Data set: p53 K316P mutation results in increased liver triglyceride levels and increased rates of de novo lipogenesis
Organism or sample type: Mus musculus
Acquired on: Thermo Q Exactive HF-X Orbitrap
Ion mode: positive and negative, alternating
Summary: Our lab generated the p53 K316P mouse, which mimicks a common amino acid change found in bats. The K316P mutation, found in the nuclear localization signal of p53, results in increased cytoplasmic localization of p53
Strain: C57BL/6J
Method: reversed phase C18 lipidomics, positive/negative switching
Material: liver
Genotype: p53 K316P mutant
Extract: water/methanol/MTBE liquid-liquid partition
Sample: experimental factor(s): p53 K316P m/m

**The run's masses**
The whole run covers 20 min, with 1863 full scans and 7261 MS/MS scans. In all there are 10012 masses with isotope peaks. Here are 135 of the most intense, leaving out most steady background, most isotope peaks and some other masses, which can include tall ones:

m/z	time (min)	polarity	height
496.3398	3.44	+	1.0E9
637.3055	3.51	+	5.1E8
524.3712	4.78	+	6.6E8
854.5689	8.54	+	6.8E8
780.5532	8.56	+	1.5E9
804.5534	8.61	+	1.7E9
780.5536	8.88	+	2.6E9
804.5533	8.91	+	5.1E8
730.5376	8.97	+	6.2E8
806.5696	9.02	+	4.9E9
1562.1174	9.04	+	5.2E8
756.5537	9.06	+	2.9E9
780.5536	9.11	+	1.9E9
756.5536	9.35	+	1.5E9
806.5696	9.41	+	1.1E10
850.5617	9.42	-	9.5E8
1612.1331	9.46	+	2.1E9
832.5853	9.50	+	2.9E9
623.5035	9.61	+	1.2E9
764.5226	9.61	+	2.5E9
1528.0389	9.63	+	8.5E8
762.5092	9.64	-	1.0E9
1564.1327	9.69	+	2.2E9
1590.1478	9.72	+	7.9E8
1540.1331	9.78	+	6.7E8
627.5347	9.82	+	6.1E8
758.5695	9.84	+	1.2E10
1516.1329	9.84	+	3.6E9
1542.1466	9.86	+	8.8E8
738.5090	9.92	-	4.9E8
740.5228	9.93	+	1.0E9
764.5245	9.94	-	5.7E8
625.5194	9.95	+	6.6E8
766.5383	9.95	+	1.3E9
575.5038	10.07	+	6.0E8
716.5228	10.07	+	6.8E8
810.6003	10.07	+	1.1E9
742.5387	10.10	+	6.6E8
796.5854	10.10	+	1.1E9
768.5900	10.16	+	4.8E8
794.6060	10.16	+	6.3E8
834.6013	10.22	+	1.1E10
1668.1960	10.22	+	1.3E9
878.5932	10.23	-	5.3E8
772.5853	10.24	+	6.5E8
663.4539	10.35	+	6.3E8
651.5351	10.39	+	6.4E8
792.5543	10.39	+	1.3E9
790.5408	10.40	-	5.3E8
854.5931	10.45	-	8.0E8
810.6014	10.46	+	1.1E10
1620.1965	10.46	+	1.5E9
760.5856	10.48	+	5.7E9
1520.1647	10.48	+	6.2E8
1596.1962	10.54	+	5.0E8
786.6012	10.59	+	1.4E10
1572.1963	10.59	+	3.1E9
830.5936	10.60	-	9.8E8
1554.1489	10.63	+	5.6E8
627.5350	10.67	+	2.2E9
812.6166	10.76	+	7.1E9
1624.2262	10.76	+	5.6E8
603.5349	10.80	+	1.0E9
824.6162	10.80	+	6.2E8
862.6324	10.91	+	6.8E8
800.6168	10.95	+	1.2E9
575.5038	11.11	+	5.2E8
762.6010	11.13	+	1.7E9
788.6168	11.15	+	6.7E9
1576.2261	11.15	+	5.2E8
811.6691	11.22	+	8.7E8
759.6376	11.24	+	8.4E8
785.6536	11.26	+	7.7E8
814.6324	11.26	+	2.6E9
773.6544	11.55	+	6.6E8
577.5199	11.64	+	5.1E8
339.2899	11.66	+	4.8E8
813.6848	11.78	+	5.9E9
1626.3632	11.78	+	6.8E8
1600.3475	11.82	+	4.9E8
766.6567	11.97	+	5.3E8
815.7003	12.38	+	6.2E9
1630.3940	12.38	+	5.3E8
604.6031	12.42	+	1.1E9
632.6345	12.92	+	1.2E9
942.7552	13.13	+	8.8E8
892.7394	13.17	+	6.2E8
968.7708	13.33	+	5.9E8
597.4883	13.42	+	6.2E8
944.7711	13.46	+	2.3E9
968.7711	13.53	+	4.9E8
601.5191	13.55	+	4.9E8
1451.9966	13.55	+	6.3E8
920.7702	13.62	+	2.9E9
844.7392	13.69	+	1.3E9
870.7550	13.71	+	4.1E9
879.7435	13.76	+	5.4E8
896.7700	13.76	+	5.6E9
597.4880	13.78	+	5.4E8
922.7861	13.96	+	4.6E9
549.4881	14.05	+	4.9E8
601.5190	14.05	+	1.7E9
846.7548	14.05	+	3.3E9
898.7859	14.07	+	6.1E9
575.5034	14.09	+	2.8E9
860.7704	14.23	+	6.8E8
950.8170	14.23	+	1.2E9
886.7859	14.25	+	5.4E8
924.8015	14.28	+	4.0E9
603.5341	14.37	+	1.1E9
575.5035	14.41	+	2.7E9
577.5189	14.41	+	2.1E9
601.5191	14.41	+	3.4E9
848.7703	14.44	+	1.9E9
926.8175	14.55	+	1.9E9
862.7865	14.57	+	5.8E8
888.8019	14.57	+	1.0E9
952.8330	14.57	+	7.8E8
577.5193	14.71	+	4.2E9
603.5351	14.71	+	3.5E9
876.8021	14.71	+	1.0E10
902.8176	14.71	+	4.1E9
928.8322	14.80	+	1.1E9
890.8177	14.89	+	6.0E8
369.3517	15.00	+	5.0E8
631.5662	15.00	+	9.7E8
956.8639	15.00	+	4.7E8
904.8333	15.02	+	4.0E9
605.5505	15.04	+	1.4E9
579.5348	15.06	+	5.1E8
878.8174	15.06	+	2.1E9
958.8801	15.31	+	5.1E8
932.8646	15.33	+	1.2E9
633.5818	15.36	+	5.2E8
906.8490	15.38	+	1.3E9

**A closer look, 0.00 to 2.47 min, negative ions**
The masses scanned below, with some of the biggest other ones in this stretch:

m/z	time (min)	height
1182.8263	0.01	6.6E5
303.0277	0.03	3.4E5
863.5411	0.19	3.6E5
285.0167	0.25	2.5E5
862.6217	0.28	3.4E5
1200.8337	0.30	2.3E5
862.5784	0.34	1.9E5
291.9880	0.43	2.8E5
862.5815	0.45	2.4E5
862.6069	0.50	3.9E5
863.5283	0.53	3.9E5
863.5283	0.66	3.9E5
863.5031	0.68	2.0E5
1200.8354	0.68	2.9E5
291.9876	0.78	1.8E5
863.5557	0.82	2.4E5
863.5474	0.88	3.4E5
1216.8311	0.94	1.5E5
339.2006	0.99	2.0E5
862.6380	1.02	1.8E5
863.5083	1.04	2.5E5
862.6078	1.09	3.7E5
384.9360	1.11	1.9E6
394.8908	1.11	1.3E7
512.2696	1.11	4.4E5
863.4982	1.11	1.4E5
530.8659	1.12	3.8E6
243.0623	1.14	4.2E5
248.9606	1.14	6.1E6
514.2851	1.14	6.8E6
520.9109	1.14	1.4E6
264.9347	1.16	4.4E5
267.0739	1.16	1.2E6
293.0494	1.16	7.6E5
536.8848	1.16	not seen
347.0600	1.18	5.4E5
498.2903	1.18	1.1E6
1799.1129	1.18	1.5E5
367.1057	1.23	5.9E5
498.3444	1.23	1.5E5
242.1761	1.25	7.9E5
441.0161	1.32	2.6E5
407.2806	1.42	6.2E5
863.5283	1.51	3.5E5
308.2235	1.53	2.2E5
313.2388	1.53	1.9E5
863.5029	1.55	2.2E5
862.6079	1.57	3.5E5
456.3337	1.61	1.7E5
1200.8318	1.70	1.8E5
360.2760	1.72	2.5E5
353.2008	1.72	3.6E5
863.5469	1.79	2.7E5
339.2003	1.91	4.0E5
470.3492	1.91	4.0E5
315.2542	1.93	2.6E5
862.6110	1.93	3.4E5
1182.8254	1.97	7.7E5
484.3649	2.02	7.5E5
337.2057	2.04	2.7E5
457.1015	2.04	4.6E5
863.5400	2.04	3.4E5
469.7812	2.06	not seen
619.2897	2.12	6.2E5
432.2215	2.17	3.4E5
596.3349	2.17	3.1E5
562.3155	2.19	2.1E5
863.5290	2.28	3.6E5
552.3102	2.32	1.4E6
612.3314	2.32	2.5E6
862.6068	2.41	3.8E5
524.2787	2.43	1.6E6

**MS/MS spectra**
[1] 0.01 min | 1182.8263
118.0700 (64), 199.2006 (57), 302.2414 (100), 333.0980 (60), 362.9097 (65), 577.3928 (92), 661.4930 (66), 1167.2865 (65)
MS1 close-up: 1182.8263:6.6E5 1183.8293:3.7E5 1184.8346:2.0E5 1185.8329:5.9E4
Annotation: Best ion formula, uncertain: C62H108N11O11-. This ion alone may not settle the call. Some main peaks are unassigned, so the spectrum may be mixed.

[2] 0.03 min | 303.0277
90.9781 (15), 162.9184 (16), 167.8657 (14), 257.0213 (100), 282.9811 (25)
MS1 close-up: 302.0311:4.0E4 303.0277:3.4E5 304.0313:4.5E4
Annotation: Reads as inorganic or metal-containing ion.

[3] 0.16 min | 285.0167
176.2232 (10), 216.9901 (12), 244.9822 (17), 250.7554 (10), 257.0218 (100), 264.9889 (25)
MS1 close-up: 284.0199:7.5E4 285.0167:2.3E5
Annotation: Neutral losses: CO to 257.0218. Candidate ion formulas, none certain: C14H9N2OS2- 0.14. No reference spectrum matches.

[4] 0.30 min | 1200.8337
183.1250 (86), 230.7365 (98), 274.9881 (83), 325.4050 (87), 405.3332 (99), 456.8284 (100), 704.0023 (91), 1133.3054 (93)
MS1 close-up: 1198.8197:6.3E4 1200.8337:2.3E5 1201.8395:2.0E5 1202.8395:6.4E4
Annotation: C62H110N11O12-; most likely C62H111N11O12 as [M-H]-. No structure assigned. Some main peaks are unassigned, so the spectrum may be mixed.

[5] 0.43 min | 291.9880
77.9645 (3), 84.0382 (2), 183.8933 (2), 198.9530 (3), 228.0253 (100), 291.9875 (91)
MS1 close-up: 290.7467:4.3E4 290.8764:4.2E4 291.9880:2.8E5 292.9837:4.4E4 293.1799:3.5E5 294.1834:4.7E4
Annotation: Best ion formula, uncertain: C8H4F6NO2S-.
Structure candidates for C8H5F6NO2S [M-H]-, most likely first: 3,5-bis(trifluoromethyl)benzenesulfonamide, NS(=O)(=O)c1cc(C(F)(F)F)cc(C(F)(F)F)c1 (11%); 1-(sulfinoamino)-3,5-bis(trifluoromethyl)benzene, O=S(O)Nc1cc(C(F)(F)F)cc(C(F)(F)F)c1 (3%); not listed (86%)
Assigned peaks: 228.0253 C8H4F6N- loss of O2S; 291.9875 precursor

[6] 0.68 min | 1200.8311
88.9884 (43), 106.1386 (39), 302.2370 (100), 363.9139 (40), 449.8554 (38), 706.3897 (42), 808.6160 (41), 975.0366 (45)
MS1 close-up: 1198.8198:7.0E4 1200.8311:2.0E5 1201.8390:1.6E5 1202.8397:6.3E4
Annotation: Best ion formula, uncertain: C62H110N11O12-.
Assigned peaks: 88.9884 C2HO4-; 302.2370 C17H28N5-

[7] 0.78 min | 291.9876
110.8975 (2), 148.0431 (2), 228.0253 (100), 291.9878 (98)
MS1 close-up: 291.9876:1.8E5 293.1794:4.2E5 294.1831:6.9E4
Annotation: Best ion formula, uncertain: C8H4F6NO2S-.
Structure candidates for C8H5F6NO2S [M-H]-, most likely first: 3,5-bis(trifluoromethyl)benzenesulfonamide, NS(=O)(=O)c1cc(C(F)(F)F)cc(C(F)(F)F)c1 (33%); not listed (67%)
Assigned peaks: 228.0253 C8H4F6N- loss of O2S; 291.9878 precursor

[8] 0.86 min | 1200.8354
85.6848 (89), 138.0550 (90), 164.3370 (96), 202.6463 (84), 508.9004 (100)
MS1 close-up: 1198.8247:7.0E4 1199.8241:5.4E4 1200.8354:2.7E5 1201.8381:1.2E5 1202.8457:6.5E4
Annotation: Best ion formula, uncertain: C62H110N11O12-. This scan alone may not settle the call. Some main peaks are unassigned, so the spectrum may be mixed.

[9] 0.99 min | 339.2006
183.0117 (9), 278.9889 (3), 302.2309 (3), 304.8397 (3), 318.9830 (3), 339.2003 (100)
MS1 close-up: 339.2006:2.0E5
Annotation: Best ion formula, uncertain: C19H31O3S-. This spectrum alone may not be enough to confirm it.

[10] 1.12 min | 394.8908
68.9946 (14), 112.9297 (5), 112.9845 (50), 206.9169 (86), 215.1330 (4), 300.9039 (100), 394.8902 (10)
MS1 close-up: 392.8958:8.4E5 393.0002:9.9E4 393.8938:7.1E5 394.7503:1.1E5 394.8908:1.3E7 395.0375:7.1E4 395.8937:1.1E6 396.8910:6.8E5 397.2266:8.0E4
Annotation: Reads as inorganic or metal-containing ion.

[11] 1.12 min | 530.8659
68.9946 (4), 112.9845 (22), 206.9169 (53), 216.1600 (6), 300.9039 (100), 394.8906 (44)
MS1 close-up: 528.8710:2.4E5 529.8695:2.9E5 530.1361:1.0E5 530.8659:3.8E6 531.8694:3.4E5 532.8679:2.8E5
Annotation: Reads as inorganic or metal-containing ion.

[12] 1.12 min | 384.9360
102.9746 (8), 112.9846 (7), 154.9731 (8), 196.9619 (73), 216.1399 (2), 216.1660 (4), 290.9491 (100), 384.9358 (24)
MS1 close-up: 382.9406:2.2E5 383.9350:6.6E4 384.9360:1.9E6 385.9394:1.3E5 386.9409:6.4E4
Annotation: Reads as inorganic or metal-containing ion.

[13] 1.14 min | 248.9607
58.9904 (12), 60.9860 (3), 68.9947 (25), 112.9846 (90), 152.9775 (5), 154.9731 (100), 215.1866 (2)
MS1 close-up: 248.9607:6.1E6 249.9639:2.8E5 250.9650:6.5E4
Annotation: Reads as inorganic or metal-containing ion.

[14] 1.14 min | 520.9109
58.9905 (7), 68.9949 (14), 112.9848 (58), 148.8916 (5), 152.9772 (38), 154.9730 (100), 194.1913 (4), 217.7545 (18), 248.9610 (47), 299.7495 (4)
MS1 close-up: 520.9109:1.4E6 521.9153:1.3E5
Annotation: Reads as inorganic or metal-containing ion.

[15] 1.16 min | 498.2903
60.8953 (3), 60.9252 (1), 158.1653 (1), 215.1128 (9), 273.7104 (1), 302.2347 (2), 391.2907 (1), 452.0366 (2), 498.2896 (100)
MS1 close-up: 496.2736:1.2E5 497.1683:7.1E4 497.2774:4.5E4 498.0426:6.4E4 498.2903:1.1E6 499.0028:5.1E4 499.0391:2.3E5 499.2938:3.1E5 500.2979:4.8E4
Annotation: Best ion formula, uncertain: C26H44NO6S-.
Structure candidates for C26H45NO6S [M-H]-, most likely first: Taurodeoxycholic acid, CC(CCC(=O)NCCS(=O)(=O)O)C1CCC2C3CCC4CC(O)CCC4(C)C3CC(O)C12C (30%); CC(CCC(=O)NCCS(=O)(=O)O)C1CCC2C1C(C)CC1C2C(O)CC2CC(O)CCC21C (3%); not listed (67%)
Assigned peaks: 215.1128 C11H19O2S-; 302.2347 C16H32NO4-; 498.2896 precursor

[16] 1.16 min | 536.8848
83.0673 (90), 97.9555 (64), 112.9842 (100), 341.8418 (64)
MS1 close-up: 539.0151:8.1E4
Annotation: Reads as inorganic or metal-containing ion.

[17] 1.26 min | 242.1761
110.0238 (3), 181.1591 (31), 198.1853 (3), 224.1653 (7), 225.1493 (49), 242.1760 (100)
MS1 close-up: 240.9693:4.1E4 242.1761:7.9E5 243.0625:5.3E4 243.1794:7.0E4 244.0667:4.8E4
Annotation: Best ion formula, uncertain: C13H24NO3-. This spectrum alone may not be enough to confirm it.

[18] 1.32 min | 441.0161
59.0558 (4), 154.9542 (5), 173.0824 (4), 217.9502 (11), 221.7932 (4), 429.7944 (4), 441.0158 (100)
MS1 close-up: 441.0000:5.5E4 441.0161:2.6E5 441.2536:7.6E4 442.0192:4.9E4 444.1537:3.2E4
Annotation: Reads as inorganic or metal-containing ion.

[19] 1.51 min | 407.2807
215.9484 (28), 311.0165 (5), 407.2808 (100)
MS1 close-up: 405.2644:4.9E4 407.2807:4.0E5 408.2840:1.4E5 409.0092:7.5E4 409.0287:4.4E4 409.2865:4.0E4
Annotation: Ion formula C24H39O5-; adduct and structure open. This scan alone may not settle the call.

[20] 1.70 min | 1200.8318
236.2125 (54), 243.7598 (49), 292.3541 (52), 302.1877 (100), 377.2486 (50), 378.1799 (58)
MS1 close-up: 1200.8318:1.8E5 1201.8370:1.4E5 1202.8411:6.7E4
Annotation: Best ion formula, uncertain: C62H110N11O12-.
Assigned peaks: 302.1877 C17H24N3O2-

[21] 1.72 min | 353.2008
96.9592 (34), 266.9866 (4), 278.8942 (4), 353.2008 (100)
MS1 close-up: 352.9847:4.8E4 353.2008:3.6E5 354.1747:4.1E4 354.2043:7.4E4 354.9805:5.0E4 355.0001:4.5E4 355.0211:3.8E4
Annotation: Ion formula C16H33O6S-; adduct and structure open. This ion alone may not settle the call.

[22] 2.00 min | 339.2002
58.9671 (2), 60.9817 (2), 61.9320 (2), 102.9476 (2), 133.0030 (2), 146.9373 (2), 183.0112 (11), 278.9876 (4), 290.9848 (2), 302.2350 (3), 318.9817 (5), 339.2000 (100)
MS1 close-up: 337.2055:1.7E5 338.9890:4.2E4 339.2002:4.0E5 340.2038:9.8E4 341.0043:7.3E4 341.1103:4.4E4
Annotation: Best ion formula, uncertain: C19H31O3S-. This scan alone may not settle the call.

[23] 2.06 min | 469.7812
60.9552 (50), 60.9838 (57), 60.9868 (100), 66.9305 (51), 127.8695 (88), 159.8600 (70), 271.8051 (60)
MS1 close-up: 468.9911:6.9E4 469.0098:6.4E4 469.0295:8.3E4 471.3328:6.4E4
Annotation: Reads as inorganic or metal-containing ion.

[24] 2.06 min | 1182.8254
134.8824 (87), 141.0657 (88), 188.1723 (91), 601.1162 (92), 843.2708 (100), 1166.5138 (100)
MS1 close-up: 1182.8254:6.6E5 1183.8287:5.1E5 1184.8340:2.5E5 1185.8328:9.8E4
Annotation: Best ion formula, uncertain: C62H108N11O11-. This ion alone may not settle the call. Some main peaks are unassigned, so the spectrum may be mixed.

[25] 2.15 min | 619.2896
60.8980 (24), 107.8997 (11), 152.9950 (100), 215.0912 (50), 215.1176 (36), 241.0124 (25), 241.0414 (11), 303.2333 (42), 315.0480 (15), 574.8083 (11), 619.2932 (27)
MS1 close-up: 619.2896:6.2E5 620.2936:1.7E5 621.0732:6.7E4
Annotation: [M-H]- of LPI 20:4, C29H49O12P (rule-based lipid annotation). The chain is known only by its carbons and double bonds.
Assigned peaks: 241.0124 C6H10O8P-; 303.2333 C20H31O2-; 619.2932 precursor

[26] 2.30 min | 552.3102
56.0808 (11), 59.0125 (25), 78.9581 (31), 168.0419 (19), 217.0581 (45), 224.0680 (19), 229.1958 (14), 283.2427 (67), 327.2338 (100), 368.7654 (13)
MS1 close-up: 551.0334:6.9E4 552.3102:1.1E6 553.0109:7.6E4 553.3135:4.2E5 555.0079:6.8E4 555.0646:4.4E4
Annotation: Best ion formula, uncertain: C29H47NO7P-. This ion alone may not settle the call.

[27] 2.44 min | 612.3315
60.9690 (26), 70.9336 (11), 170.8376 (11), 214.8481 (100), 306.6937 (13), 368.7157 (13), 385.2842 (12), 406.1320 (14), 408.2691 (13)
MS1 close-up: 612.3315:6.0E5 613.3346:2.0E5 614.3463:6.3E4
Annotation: Best ion formula, uncertain: C31H51NO9P-. This scan alone may not settle the call. Some main peaks are unassigned, so the spectrum may be mixed.

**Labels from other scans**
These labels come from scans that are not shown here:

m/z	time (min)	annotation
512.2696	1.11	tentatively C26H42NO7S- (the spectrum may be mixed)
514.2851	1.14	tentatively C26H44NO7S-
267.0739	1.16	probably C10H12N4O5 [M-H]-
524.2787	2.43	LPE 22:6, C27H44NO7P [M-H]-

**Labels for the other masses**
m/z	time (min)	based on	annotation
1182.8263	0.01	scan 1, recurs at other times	tentatively C62H108N11O11- (the spectrum may be mixed) (perhaps background, or a peak's tail)
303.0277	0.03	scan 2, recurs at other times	probably an inorganic or metal-containing ion (perhaps background, or a peak's tail)
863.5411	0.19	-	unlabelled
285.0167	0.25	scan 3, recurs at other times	unlabelled (perhaps background, or a peak's tail)
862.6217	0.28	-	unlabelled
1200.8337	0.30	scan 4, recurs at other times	probably C62H111N11O12 [M-H]- (the spectrum may be mixed) (perhaps background, or a peak's tail)
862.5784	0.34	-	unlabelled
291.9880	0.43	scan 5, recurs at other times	tentatively C8H4F6NO2S- (perhaps background, or a peak's tail)
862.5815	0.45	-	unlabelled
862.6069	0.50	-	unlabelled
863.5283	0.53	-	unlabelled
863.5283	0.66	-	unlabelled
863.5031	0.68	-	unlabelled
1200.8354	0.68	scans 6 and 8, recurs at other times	tentatively C62H110N11O12- (perhaps background, or a peak's tail)
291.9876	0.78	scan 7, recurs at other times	tentatively C8H4F6NO2S- (perhaps background, or a peak's tail)
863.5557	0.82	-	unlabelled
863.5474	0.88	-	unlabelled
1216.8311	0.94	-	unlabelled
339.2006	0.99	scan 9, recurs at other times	tentatively C19H31O3S- (perhaps background, or a peak's tail)
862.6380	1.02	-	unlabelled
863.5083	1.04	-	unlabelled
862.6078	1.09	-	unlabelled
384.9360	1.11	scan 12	probably an inorganic or metal-containing ion
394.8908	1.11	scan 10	probably an inorganic or metal-containing ion
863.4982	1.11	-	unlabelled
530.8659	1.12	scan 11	probably an inorganic or metal-containing ion
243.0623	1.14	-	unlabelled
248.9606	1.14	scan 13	probably an inorganic or metal-containing ion
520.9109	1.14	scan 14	probably an inorganic or metal-containing ion
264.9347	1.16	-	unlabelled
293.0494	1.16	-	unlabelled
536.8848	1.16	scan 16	probably an inorganic or metal-containing ion (not in the survey scan, so doubtful)
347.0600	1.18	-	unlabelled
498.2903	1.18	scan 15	tentatively C26H44NO6S-
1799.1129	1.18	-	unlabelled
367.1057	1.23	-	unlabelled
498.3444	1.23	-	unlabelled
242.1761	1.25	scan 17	tentatively C13H24NO3-
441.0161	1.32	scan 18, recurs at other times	probably an inorganic or metal-containing ion (perhaps background, or a peak's tail)
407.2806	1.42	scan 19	probably C24H39O5-
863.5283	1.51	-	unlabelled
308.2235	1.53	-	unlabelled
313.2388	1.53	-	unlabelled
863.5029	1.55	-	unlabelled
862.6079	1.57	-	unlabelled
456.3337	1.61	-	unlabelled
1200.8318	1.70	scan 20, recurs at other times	tentatively C62H110N11O12- (perhaps background, or a peak's tail)
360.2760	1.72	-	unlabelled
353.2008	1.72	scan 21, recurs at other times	probably C16H33O6S- (perhaps background, or a peak's tail)
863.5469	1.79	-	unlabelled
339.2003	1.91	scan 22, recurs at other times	tentatively C19H31O3S- (perhaps background, or a peak's tail)
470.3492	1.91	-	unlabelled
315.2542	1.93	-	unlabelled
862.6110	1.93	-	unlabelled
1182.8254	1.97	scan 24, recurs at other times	tentatively C62H108N11O11- (the spectrum may be mixed) (perhaps background, or a peak's tail)
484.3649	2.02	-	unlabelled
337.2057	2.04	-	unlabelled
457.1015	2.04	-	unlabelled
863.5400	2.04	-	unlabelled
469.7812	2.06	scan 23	probably an inorganic or metal-containing ion (not in the survey scan, so doubtful)
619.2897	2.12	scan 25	LPI 20:4, C29H49O12P [M-H]-
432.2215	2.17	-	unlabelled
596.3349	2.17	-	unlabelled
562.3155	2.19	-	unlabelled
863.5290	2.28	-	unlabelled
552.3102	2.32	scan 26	tentatively C29H47NO7P-
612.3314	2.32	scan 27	tentatively C31H51NO9P- (the spectrum may be mixed)
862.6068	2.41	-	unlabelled